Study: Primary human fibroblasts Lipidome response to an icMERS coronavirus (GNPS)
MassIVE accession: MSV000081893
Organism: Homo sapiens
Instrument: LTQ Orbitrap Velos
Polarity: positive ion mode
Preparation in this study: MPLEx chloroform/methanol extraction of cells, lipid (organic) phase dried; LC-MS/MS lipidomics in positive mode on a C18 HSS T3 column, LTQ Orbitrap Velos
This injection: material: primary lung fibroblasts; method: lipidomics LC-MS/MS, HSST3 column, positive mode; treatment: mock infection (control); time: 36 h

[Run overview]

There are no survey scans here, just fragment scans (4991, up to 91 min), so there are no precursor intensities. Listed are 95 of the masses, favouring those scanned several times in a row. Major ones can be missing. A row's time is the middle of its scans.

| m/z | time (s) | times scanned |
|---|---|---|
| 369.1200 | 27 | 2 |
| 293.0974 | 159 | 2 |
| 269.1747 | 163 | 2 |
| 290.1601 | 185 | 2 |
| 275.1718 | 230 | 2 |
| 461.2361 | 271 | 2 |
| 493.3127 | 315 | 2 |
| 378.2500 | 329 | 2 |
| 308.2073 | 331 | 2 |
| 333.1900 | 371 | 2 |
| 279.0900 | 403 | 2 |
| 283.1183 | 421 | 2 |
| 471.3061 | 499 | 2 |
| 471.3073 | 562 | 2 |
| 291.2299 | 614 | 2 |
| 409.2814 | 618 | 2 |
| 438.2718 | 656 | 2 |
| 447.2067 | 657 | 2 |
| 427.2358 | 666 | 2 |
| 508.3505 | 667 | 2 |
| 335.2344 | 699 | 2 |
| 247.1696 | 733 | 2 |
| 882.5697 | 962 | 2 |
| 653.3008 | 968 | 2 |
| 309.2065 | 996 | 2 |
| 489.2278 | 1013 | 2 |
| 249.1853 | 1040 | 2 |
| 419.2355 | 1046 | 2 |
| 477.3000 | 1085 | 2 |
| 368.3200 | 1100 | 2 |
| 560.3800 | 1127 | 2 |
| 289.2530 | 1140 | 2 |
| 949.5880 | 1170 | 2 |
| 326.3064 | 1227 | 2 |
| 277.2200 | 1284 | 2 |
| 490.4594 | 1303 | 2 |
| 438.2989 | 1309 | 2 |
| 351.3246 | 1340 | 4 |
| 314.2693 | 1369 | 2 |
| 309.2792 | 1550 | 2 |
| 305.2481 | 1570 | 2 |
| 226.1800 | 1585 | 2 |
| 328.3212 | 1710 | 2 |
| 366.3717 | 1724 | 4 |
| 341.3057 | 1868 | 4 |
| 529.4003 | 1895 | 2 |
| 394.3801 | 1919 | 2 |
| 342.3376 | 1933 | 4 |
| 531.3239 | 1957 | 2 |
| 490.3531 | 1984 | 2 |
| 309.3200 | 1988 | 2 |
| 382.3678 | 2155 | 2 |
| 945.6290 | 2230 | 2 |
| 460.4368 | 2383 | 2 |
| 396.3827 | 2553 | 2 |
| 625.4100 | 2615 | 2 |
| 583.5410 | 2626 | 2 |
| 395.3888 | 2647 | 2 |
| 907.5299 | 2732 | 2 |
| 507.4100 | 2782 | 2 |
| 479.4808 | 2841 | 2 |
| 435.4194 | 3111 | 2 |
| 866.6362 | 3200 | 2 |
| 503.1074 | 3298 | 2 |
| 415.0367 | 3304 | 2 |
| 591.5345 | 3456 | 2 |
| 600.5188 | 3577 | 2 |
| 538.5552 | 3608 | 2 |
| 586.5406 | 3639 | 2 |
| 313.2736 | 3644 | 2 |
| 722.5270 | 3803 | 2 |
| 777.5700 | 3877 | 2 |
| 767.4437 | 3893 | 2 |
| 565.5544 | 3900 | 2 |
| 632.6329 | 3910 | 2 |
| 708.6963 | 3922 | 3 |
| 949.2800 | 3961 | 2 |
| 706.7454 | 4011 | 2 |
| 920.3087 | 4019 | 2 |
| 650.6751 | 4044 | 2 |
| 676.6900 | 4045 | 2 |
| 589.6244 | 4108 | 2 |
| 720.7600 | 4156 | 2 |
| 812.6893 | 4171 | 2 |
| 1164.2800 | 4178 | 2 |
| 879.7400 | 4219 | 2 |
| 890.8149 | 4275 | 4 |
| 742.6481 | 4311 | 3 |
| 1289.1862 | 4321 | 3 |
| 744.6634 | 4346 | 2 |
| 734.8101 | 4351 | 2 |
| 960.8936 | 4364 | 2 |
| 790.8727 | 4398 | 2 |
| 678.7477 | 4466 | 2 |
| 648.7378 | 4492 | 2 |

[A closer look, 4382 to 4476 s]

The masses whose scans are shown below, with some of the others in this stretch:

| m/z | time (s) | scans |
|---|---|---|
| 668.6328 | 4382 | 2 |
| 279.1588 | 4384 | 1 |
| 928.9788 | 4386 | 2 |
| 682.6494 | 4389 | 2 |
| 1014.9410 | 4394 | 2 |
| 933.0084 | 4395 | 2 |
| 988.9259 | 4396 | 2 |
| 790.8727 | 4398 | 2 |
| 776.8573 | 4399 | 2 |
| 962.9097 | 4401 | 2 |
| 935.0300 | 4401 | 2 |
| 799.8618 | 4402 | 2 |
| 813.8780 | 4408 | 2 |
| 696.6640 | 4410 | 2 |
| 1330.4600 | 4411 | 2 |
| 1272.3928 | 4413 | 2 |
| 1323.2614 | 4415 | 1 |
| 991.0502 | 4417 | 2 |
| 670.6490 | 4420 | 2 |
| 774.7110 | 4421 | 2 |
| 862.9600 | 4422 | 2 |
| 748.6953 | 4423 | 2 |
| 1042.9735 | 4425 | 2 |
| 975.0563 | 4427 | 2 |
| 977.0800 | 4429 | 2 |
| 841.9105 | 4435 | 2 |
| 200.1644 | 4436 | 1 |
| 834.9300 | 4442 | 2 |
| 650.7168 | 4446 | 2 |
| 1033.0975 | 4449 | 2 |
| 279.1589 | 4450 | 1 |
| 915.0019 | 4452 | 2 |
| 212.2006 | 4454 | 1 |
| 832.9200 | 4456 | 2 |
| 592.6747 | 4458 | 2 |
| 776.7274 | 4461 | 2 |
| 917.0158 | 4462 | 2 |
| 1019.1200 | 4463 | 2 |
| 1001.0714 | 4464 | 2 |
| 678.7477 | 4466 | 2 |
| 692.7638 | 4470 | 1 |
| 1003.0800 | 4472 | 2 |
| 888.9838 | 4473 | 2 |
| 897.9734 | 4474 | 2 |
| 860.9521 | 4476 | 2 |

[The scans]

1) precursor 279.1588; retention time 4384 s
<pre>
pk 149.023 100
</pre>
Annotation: Tentatively Dibutyl phthalate, CCCCOC(=O)c1ccccc1C(=O)OCCCC or a related isomer (C16H22O4, [M+H]+). Class: Benzene and substituted derivatives.
Peaks: 149.023: C8H5O3+

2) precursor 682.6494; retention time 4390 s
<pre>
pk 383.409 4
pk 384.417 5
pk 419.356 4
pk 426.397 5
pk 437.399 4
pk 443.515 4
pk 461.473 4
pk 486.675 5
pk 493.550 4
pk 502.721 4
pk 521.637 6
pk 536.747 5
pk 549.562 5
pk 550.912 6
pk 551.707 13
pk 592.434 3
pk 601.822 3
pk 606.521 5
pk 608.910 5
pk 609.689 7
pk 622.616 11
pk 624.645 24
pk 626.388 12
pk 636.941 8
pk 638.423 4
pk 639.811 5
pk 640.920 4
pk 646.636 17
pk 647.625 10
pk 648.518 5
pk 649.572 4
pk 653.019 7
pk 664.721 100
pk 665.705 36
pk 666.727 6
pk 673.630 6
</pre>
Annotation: Best ion formula, uncertain: C46H84NO2+. This scan alone may not settle the call.

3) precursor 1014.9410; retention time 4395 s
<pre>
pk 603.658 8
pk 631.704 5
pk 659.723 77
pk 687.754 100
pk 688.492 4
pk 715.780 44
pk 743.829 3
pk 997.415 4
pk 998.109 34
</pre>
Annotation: Best ion formula, uncertain: C65H124NO6+. This scan alone may not settle the call.

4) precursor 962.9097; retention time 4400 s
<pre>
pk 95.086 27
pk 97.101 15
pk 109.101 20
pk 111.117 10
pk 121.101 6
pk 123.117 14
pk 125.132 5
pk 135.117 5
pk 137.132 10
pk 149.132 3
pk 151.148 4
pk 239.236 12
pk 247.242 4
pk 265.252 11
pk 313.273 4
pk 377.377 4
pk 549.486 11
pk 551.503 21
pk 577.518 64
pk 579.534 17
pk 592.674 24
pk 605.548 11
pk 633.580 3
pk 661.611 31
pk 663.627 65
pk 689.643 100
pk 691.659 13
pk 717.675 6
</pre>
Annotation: The ion is C61H120NO6+. Class: Glycerolipids.
Peaks: 95.086: C7H11+ | 97.101: C7H13+ | 109.101: C8H13+ | 111.117: C8H15+ | 121.101: C9H13+ | 123.117: C9H15+ | 125.132: C9H17+ | 135.117: C10H15+ | 137.132: C10H17+ | 239.236: C16H31O+ | 265.252: C18H33O+ | 549.486: C35H65O4+ | 551.503: C35H67O4+ | 577.518: C37H69O4+ | 579.534: C37H71O4+ | 592.674: C41H86N+ | 605.548: C39H73O4+ | 661.611: C43H81O4+ | 663.627: C43H83O4+ | 689.643: C45H85O4+ | 691.659: C45H87O4+ | 717.675: C47H89O4+

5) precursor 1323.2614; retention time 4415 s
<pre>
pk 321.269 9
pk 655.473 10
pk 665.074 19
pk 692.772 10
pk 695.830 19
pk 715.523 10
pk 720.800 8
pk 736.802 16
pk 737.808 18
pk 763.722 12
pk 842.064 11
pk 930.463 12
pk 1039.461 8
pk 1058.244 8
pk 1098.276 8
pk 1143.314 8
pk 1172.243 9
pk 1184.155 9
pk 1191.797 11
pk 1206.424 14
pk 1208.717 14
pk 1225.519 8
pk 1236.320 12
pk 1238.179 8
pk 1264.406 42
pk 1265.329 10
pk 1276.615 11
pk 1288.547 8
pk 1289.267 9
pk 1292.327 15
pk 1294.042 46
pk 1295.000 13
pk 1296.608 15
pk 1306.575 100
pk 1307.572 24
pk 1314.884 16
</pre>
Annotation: Best ion formula, uncertain: C90H164NO4+. Another ion of the same compound would help confirm this. Some main peaks are unassigned, so the spectrum may be mixed.

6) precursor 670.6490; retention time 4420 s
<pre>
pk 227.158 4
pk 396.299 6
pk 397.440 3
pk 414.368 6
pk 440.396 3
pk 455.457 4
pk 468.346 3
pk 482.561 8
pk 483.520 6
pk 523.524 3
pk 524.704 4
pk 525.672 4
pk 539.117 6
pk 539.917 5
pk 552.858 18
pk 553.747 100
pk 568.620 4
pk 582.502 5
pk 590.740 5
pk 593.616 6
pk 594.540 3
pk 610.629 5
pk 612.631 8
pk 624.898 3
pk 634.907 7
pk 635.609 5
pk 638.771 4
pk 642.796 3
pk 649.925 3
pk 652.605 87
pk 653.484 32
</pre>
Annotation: Best ion formula, uncertain: C45H84NO2+. This scan alone may not settle the call.

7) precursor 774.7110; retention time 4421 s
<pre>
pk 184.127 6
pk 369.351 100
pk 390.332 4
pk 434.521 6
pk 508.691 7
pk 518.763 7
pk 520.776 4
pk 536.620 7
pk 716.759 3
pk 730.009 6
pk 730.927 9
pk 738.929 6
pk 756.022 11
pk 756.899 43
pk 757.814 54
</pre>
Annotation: Probably CE 26:4, C53H88O2, as [M+NH4]+.

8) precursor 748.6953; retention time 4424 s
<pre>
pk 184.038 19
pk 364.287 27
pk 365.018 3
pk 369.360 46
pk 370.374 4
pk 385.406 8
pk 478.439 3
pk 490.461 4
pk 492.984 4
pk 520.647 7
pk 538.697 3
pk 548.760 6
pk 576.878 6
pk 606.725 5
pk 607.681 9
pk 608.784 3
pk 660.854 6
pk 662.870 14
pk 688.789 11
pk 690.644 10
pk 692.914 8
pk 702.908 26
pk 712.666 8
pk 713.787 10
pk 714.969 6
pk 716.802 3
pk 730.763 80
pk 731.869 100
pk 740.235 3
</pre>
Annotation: Best ion formula, uncertain: C51H90NO2+. This scan alone may not settle the call.

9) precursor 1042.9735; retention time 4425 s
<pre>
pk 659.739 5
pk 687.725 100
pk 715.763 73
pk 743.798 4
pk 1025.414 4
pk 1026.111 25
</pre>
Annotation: Best ion formula, uncertain: C67H128NO6+. This scan alone may not settle the call.
Peaks: 659.739: C47H95+ | 743.798: C52H103O+

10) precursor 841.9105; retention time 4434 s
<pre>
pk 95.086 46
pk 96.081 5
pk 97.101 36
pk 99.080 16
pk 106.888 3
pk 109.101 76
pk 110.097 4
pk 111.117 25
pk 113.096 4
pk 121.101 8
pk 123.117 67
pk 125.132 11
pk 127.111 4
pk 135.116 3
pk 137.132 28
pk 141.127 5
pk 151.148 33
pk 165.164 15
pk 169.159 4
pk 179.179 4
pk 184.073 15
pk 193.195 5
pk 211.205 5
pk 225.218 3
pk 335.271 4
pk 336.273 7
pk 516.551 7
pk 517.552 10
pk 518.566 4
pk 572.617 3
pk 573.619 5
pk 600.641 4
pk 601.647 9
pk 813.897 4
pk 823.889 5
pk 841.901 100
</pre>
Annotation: By mass alone: 165.164 C12H21+, 151.148 C11H19+, 137.132 C10H17+, 125.132 C9H17+, 123.117 C9H15+, 121.101 C9H13+, 111.117 C8H15+, 109.101 C8H13+, 97.101 C7H13+, 96.081 C6H10N+, 95.086 C7H11+.

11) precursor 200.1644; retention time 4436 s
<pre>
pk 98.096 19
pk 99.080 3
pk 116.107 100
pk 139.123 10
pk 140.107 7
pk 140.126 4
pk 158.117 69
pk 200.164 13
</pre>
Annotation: Likely formula C11H21NO2 ([M+H]+, ion C11H22NO2+).
Peaks: 98.096: C6H12N+ | 116.107: C6H14NO+ | 140.107: C8H14NO+ | 158.117: C8H16NO2+ | 200.164: C11H22NO2+ (precursor)

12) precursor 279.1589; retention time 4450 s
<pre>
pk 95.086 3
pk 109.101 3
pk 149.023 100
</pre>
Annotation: Tentatively Dibutyl phthalate, CCCCOC(=O)c1ccccc1C(=O)OCCCC or a related isomer (C16H22O4, [M+H]+). Class: Benzene and substituted derivatives.
Peaks: 149.023: C8H5O3+

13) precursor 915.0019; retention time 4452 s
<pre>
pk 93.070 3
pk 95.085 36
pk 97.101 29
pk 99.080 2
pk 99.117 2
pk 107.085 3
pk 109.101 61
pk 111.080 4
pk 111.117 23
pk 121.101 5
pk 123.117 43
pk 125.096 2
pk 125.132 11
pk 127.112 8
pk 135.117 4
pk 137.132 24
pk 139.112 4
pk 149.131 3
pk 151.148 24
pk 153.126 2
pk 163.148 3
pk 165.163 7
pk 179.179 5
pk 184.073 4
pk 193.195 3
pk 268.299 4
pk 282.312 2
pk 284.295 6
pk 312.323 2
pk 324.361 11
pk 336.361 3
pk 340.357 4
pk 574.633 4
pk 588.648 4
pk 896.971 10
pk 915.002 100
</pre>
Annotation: By mass alone: 165.163 C12H21+, 163.148 C12H19+, 151.148 C11H19+, 137.132 C10H17+, 135.117 C10H15+, 125.132 C9H17+, 123.117 C9H15+, 121.101 C9H13+, 111.117 C8H15+, 109.101 C8H13+, 97.101 C7H13+, 95.085 C7H11+.

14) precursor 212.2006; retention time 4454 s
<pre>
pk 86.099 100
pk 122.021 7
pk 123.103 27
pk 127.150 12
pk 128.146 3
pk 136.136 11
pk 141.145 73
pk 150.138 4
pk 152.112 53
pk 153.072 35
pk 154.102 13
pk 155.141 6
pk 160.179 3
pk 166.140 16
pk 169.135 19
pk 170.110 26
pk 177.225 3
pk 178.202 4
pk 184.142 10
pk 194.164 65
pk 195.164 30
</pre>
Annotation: Best ion formula, uncertain: C13H26NO+. Some main peaks are unassigned, so the spectrum may be mixed.

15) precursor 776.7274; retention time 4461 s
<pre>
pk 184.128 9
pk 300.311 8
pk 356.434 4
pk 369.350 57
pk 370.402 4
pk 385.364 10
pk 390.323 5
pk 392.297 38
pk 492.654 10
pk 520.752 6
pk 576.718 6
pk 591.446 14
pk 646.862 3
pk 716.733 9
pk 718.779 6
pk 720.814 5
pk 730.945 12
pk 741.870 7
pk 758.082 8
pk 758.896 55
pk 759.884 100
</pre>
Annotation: Best ion formula, uncertain: C53H94NO2+.

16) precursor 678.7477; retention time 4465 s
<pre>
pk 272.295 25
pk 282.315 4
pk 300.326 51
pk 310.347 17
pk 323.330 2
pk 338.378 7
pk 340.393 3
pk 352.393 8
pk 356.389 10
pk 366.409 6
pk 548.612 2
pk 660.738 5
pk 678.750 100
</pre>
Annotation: Precursor loses H2O to 660.738. Tentative formulas, best first: C46H96NO+ 0.54. Assuming C46H96NO+: fragments: 660.738 C46H94N+, 366.409 C25H52N+, 356.389 C23H50NO+, 352.393 C24H50N+, 340.393 C23H50N+, 338.378 C23H48N+, 310.347 C21H44N+, 300.326 C19H42NO+, 282.315 C19H40N+, 272.295 C17H38NO+.

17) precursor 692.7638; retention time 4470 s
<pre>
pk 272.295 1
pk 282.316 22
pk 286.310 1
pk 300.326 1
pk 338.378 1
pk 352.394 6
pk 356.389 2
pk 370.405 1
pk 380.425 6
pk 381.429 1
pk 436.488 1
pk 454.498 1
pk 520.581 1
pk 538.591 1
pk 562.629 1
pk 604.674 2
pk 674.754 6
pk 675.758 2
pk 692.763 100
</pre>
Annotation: Reads as inorganic or metal-containing ion. This scan alone may not settle the call.

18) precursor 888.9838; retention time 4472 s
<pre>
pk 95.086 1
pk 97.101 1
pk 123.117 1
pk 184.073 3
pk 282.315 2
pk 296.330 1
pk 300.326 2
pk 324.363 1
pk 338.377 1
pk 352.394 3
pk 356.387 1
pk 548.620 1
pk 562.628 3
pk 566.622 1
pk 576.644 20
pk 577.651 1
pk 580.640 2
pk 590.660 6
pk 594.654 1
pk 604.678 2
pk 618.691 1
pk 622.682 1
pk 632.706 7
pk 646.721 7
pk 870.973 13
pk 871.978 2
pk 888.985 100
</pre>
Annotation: Precursor loses H2O to 870.973. By mass alone: 95.086 C7H11+.

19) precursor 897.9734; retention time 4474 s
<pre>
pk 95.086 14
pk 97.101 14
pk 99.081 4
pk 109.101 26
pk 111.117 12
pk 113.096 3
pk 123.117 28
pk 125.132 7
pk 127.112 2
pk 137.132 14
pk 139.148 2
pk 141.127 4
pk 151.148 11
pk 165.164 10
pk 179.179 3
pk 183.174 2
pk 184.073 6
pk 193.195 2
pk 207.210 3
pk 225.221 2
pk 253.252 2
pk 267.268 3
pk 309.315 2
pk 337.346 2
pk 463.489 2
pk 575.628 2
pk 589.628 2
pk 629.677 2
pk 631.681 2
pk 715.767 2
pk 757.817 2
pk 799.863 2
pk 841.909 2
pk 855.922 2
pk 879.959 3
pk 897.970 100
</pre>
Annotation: Precursor loses H2O to 879.959. By mass alone: 165.164 C12H21+, 151.148 C11H19+, 139.148 C10H19+, 137.132 C10H17+, 125.132 C9H17+, 123.117 C9H15+, 111.117 C8H15+, 109.101 C8H13+, 97.101 C7H13+, 95.086 C7H11+.

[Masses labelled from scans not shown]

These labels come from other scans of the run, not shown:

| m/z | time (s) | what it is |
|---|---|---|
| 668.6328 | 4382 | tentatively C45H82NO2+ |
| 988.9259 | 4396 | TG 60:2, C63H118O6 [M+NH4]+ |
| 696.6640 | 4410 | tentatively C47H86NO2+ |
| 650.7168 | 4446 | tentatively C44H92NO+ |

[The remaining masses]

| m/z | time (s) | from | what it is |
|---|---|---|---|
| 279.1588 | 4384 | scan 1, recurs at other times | tentatively Dibutyl phthalate or an isomer, C16H22O4 [M+H]+, usually a lab contaminant (perhaps background, or a peak's tail) |
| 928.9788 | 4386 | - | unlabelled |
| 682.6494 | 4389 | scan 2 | tentatively C46H84NO2+ |
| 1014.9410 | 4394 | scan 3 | tentatively C65H124NO6+ |
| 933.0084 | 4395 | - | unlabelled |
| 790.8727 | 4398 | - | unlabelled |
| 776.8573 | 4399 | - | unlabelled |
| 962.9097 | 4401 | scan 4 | C61H120NO6+ |
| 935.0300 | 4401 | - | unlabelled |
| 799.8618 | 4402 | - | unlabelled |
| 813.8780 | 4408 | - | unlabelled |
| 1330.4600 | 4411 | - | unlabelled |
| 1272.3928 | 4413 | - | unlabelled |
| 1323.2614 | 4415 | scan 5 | tentatively C90H164NO4+ (the spectrum may be mixed) |
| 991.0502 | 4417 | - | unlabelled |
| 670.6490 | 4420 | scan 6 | tentatively C45H84NO2+ |
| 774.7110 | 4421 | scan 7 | likely CE 26:4, C53H88O2 [M+NH4]+ |
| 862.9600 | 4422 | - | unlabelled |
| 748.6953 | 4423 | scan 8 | tentatively C51H90NO2+ |
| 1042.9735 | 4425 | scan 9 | tentatively C67H128NO6+ |
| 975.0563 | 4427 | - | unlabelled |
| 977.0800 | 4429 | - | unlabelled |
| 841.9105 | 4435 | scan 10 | unlabelled |
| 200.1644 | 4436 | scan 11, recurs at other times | probably C11H21NO2 [M+H]+ (perhaps background, or a peak's tail) |
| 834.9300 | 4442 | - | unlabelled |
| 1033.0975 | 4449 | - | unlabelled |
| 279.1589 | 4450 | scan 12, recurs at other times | tentatively Dibutyl phthalate or an isomer, C16H22O4 [M+H]+, usually a lab contaminant (perhaps background, or a peak's tail) |
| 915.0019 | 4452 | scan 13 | unlabelled |
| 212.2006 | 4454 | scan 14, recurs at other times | tentatively C13H26NO+ (the spectrum may be mixed) (perhaps background, or a peak's tail) |
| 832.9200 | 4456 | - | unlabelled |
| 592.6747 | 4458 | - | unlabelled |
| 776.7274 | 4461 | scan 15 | tentatively C53H94NO2+ |
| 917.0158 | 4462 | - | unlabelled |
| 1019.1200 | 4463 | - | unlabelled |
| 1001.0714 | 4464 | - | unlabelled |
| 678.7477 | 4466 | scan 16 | unlabelled |
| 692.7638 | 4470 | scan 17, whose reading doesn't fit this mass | unlabelled |
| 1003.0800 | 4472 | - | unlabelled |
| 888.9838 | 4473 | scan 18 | unlabelled |
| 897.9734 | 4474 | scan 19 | unlabelled |
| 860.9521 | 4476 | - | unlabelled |